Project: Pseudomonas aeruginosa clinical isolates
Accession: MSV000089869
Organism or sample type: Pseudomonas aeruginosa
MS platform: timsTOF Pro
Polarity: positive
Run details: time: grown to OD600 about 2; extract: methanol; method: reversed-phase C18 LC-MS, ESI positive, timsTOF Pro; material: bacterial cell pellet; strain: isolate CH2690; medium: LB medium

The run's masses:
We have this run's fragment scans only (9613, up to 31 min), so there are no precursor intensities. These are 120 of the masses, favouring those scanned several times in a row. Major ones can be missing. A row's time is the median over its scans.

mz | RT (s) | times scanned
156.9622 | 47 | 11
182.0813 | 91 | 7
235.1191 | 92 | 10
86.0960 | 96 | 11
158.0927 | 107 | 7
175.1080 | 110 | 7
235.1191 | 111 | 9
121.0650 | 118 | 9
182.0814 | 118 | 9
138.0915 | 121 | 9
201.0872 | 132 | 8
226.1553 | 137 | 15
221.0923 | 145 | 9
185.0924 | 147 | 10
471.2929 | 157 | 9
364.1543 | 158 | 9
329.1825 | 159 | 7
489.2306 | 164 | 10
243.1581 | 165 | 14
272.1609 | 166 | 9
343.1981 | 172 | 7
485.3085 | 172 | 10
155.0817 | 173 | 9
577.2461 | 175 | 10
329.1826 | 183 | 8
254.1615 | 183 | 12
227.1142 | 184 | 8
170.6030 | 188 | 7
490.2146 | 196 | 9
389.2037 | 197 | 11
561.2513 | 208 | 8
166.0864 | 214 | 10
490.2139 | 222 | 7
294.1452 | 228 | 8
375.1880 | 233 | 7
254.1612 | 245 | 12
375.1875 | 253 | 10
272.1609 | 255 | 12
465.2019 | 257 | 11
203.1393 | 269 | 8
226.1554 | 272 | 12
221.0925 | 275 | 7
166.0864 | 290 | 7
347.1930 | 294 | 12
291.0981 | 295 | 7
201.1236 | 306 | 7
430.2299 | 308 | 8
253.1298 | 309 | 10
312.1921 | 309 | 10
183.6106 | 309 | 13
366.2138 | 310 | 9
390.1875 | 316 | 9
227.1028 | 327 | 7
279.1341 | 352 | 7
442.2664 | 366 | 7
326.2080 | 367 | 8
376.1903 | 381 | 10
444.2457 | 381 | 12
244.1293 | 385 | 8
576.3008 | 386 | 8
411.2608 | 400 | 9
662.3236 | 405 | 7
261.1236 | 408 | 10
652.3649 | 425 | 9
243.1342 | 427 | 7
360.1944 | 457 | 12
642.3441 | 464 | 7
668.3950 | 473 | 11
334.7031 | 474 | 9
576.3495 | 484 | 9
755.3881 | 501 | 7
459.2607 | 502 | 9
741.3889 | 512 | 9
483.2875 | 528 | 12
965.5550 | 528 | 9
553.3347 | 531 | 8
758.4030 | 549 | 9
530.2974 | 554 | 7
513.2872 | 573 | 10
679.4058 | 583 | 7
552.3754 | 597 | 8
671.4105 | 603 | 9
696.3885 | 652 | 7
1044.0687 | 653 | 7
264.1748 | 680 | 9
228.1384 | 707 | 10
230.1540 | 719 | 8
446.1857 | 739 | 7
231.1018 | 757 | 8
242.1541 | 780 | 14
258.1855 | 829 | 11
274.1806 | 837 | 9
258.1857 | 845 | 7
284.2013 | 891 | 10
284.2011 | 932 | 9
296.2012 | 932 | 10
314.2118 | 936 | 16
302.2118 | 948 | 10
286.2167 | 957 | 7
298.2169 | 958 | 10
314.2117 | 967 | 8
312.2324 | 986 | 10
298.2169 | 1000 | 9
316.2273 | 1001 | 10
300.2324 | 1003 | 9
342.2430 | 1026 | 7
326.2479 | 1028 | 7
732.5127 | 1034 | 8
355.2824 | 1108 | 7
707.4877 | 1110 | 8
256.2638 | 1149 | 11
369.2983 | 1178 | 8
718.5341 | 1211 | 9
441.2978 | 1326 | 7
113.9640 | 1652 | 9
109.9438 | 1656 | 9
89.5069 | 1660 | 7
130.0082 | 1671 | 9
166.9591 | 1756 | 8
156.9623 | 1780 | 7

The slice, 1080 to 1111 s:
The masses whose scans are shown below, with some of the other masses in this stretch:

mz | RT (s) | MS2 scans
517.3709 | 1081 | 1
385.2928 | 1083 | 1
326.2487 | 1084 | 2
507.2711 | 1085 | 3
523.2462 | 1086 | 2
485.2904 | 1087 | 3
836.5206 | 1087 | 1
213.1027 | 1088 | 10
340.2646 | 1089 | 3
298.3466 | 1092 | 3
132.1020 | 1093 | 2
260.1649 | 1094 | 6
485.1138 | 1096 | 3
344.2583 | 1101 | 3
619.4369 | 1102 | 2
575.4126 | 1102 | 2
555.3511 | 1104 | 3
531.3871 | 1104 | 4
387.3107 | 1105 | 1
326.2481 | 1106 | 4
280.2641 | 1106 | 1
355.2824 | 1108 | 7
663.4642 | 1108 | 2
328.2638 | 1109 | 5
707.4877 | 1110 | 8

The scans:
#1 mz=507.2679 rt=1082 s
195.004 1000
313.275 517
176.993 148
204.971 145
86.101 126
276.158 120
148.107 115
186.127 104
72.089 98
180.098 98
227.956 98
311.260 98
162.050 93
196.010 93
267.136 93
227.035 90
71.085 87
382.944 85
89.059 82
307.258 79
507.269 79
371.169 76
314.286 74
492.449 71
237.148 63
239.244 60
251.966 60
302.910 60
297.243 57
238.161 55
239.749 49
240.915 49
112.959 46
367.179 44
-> A weak lead: LPG 16:0, C22H45O9P, [M+Na]+. This scan alone may not settle the call. Confidence 0.53.
Assigned peaks:
507.269: C22H45NaO9P+ (precursor)
313.275: C19H37O3+
297.243: C18H33O3+
237.148: C14H21O3+
195.004: C3H9NaO6P+
176.993: C3H7NaO5P+
89.059: C4H9O2+
71.085: C5H11+

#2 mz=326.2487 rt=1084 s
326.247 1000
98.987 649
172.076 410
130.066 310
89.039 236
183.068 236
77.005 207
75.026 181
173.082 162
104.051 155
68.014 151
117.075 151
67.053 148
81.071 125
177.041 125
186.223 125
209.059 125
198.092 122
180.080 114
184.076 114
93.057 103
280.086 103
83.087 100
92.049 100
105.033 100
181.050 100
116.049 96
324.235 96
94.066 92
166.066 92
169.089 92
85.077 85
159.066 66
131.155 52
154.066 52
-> Tentative composition C22H32NO+. This scan alone may not settle the call.

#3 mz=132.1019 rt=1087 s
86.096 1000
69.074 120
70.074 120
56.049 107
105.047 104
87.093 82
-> Likely Isoleucine, CCC(C)C(N)C(=O)O or a close isomer (C6H13NO2, [M+H]+). Confidence 0.78. Likely class: Carboxylic acids and derivatives. This scan alone may not settle the call.
Assigned peaks:
86.096: C5H12N+
56.049: C3H6N+

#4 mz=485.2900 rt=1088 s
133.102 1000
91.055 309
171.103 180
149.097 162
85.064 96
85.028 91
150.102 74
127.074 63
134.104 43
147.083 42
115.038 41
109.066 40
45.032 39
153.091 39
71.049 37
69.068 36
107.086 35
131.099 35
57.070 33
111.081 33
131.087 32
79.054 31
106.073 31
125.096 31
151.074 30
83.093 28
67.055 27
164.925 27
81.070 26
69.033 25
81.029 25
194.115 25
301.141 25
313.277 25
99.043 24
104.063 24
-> Appears at about the same time as scan 1, and the two masses fit one molecule, C22H45O9P, as [M+Na]+ there and [M+H]+ here. Without that clue: Likely CCCc1ccc(C2OC(C(O)CO)C3OC(c4ccc(CCC)cc4)OC(CCC)C3O2)cc1 (C29H40O6, [M+H]+). Confidence 0.71.
Candidates for C29H40O6 [M+H]+, with the chance of each:
CCCc1ccc(C2OC(C(O)CO)C3OC(c4ccc(CCC)cc4)OC(CCC)C3O2)cc1: 71%
not listed: 29%
Assigned peaks:
149.097: C10H13O+
133.102: C10H13+
127.074: C7H11O2+
115.038: C5H7O3+
91.055: C7H7+ benzyl/tropylium
85.064: C5H9O+
85.028: C4H5O2+

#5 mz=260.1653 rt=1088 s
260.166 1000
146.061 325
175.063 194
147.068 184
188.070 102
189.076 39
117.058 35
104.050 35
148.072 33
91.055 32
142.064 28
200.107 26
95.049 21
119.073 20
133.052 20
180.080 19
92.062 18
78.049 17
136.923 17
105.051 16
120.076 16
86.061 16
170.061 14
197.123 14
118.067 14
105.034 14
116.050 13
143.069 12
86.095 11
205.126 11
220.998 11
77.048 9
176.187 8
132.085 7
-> Tentative: 2-heptyl-3-hydroxy-4(1H)-Quinolone (C16H21NO2, [M+H]+), CCCCCCCc1[nH]c2ccccc2c(=O)c1O, or a close isomer. Class: Organoheterocyclic compounds / Quinolines and derivatives.
Assigned peaks:
260.166: C16H22NO2+ (precursor)
188.070: C11H10NO2+
175.063: C10H9NO2+•
147.068: C9H9NO+•
146.061: C9H8NO+
117.058: C8H7N+•
116.050: C8H6N+
105.034: C7H5O+
104.050: C7H6N+
95.049: C6H7O+
91.055: C7H7+

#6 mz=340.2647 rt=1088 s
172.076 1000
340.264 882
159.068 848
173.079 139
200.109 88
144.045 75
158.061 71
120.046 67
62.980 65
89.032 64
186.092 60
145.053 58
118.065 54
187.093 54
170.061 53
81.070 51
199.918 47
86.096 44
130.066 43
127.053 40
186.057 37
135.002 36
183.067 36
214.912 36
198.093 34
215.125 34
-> Ion C23H34NO+, likely [M+H]+ of C23H33NO; structure open. Confidence 0.94.
Candidates for C23H33NO [M+H]+, with the chance of each:
CCCCC=CCCCCCCCCc1cc(=O)c2ccccc2[nH]1 (in silico): 14%
not listed: 86%
Assigned peaks:
340.264: C23H34NO+ (precursor)
186.092: C12H12NO+
172.076: C11H10NO+
159.068: C10H9NO+•
158.061: C10H8NO+
144.045: C9H6NO+
130.066: C9H8N+
118.065: C8H8N+
86.096: C5H12N+
81.070: C6H9+

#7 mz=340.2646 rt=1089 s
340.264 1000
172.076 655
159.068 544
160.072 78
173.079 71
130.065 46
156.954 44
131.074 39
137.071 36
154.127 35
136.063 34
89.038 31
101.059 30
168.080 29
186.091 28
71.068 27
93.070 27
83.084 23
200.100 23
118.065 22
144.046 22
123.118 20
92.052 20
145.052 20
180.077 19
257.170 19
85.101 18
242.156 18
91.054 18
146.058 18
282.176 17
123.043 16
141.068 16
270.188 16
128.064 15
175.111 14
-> Low-mass fragments fit 137.071 C7H9N2O+, 130.065 C9H8N+. Formula candidates: C23H34NO+, score 0.43.

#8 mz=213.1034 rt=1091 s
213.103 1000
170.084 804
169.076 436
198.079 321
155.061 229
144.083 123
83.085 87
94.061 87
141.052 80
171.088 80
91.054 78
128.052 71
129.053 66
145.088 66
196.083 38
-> Putatively Harmine (C13H12N2O, [M+H]+): COc1ccc2c(c1)[nH]c1c(C)nccc12.
Assigned peaks:
213.103: C13H13N2O+ (precursor)
198.079: C12H10N2O+•
170.084: C11H10N2+•
169.076: C11H9N2+
155.061: C10H7N2+

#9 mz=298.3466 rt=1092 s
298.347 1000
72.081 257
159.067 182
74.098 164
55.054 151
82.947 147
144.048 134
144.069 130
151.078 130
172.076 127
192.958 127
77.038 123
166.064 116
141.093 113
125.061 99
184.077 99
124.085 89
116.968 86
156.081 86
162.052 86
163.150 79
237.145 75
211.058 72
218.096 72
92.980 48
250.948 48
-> Low-mass fragments fit 72.081 C4H10N+, 55.054 C4H7+.

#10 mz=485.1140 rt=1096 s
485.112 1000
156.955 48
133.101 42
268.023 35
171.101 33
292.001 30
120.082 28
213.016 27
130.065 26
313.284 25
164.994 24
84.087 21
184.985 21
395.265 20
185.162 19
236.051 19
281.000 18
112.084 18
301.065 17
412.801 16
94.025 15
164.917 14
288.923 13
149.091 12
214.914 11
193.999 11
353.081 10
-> Low-mass fragments fit 133.101 C10H13+, 130.065 C9H8N+.

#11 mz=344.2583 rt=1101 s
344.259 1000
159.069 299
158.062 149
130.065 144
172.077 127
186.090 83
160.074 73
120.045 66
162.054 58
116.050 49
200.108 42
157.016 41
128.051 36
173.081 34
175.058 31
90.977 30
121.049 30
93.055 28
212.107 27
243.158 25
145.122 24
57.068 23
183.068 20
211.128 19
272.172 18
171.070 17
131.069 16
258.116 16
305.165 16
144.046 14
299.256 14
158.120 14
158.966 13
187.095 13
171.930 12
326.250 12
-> Ion C22H34NO2+, likely [M+H]+ of C22H33NO2; structure open. This scan alone may not settle the call. Confidence 0.74.
Assigned peaks:
344.259: C22H34NO2+ (precursor)
200.108: C13H14NO+
162.054: C9H8NO2+
159.069: C10H9NO+•
145.122: C8H17O2+
130.065: C9H8N+
120.045: C7H6NO+
116.050: C8H6N+

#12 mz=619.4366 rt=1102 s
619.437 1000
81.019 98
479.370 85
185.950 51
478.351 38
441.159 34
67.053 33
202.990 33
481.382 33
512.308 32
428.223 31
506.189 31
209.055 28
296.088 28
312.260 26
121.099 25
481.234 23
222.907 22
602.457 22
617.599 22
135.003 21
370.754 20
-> Tentative composition C40H59O5+. This scan alone may not settle the call.

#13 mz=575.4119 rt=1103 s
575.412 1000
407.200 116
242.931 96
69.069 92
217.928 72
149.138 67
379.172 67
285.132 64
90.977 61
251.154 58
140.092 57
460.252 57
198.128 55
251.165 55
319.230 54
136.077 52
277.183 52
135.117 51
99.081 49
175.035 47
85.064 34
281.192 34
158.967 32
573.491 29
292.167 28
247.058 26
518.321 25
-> Low-mass fragments fit 135.117 C10H15+, 99.081 C6H11O+, 69.069 C5H9+.

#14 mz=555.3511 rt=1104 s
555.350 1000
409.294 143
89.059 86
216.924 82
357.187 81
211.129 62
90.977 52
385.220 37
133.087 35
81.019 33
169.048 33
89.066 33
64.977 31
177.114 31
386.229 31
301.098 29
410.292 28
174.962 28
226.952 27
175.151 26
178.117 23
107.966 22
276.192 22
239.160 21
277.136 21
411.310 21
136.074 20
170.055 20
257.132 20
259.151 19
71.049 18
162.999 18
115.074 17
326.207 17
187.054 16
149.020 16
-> Tentative composition C28H52NaO9+. This scan alone may not settle the call.

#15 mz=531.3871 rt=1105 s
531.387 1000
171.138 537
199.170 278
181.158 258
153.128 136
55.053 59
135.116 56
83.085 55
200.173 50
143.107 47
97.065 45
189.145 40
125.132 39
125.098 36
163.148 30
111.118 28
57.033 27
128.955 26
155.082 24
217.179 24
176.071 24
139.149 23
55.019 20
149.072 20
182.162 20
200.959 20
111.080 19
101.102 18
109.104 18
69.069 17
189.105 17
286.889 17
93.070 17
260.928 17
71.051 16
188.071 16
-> Ion C27H56NaO8+, likely [M+Na]+ of C27H56O8; structure open. Confidence 0.90. Likely class: Organooxygen compounds. Another ion of the same compound would help confirm this.
Assigned peaks:
531.387: C27H56NaO8+ (precursor)
217.179: C12H25O3+
181.158: C12H21O+
171.138: C10H19O2+
163.148: C12H19+
153.128: C10H17O+
143.107: C8H15O2+
125.132: C9H17+
111.118: C8H15+
97.065: C6H9O+
83.085: C6H11+
57.033: C3H5O+
55.053: C4H7+

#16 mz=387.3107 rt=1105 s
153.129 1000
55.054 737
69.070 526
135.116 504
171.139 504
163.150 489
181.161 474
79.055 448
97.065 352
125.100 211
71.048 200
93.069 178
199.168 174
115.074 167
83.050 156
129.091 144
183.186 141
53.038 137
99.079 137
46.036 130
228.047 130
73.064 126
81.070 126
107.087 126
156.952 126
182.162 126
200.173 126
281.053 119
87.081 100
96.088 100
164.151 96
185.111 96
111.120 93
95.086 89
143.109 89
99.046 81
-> Tentative composition C22H43O5+.

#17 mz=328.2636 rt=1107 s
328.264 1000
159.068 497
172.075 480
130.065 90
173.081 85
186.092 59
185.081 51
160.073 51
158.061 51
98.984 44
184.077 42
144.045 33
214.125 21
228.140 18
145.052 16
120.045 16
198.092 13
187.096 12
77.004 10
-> [M+H]+ of C22H33NO; a weak lead is 2-Tridecyl-1H-quinolin-4-one, CCCCCCCCCCCCCc1cc(=O)c2ccccc2[nH]1 or something close to it. Confidence 0.66. Likely class: Quinolines and derivatives.
Assigned peaks:
328.264: C22H34NO+ (precursor)
186.092: C12H12NO+
172.075: C11H10NO+
159.068: C10H9NO+•
158.061: C10H8NO+
144.045: C9H6NO+
130.065: C9H8N+

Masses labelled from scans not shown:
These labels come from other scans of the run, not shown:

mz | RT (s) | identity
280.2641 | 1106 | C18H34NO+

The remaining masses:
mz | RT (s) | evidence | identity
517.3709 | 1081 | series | likely a PEG-type polymer or detergent, in a series with steps of C2H4O
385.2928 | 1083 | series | likely a PEG-type polymer or detergent, in a series with steps of C2H4O
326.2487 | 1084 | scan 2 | tentatively C22H32NO+
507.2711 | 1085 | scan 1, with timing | tentatively LPG 16:0, C22H45O9P [M+Na]+, though it may just be [M+Na]+ of the molecule that gives 485.2904 (C29H40O6)
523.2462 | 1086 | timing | probably [M+K]+ of the molecule that gives 485.2904 (C29H40O6)
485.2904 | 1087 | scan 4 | likely CCCc1ccc(C2OC(C(O)CO)C3OC(c4ccc(CCC)cc4)OC(CCC)C3O2)cc1, C29H40O6 [M+H]+
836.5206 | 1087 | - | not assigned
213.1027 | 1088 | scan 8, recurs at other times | putatively Harmine, C13H12N2O [M+H]+ (perhaps background, or a peak's tail)
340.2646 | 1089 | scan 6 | probably C23H33NO [M+H]+
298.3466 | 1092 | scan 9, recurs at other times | not assigned (perhaps background, or a peak's tail)
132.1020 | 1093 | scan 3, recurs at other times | likely Isoleucine or an isomer, C6H13NO2 [M+H]+ (perhaps background, or a peak's tail)
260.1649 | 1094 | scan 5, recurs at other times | tentatively 2-heptyl-3-hydroxy-4(1H)-Quinolone or an isomer, C16H21NO2 [M+H]+ (perhaps background, or a peak's tail)
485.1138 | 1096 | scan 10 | not assigned
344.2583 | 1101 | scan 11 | probably C22H33NO2 [M+H]+
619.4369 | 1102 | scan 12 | tentatively C40H59O5+
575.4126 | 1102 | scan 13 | not assigned
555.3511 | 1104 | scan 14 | tentatively C28H52NaO9+
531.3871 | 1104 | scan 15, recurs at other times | probably C27H56O8 [M+Na]+ (perhaps background, or a peak's tail)
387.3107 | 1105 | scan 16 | tentatively C22H43O5+
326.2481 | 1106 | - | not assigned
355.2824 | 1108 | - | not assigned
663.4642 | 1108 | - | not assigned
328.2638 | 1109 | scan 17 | tentatively 2-Tridecyl-1H-quinolin-4-one or an isomer, C22H33NO [M+H]+
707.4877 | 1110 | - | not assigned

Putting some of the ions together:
- At 1087 s, 2 masses probably come from one molecule, likely CCCc1ccc(C2OC(C(O)CO)C3OC(c4ccc(CCC)cc4)OC(CCC)C3O2)cc1 (C29H40O6): 485.2904 [M+H]+ and 523.2462 [M+K]+.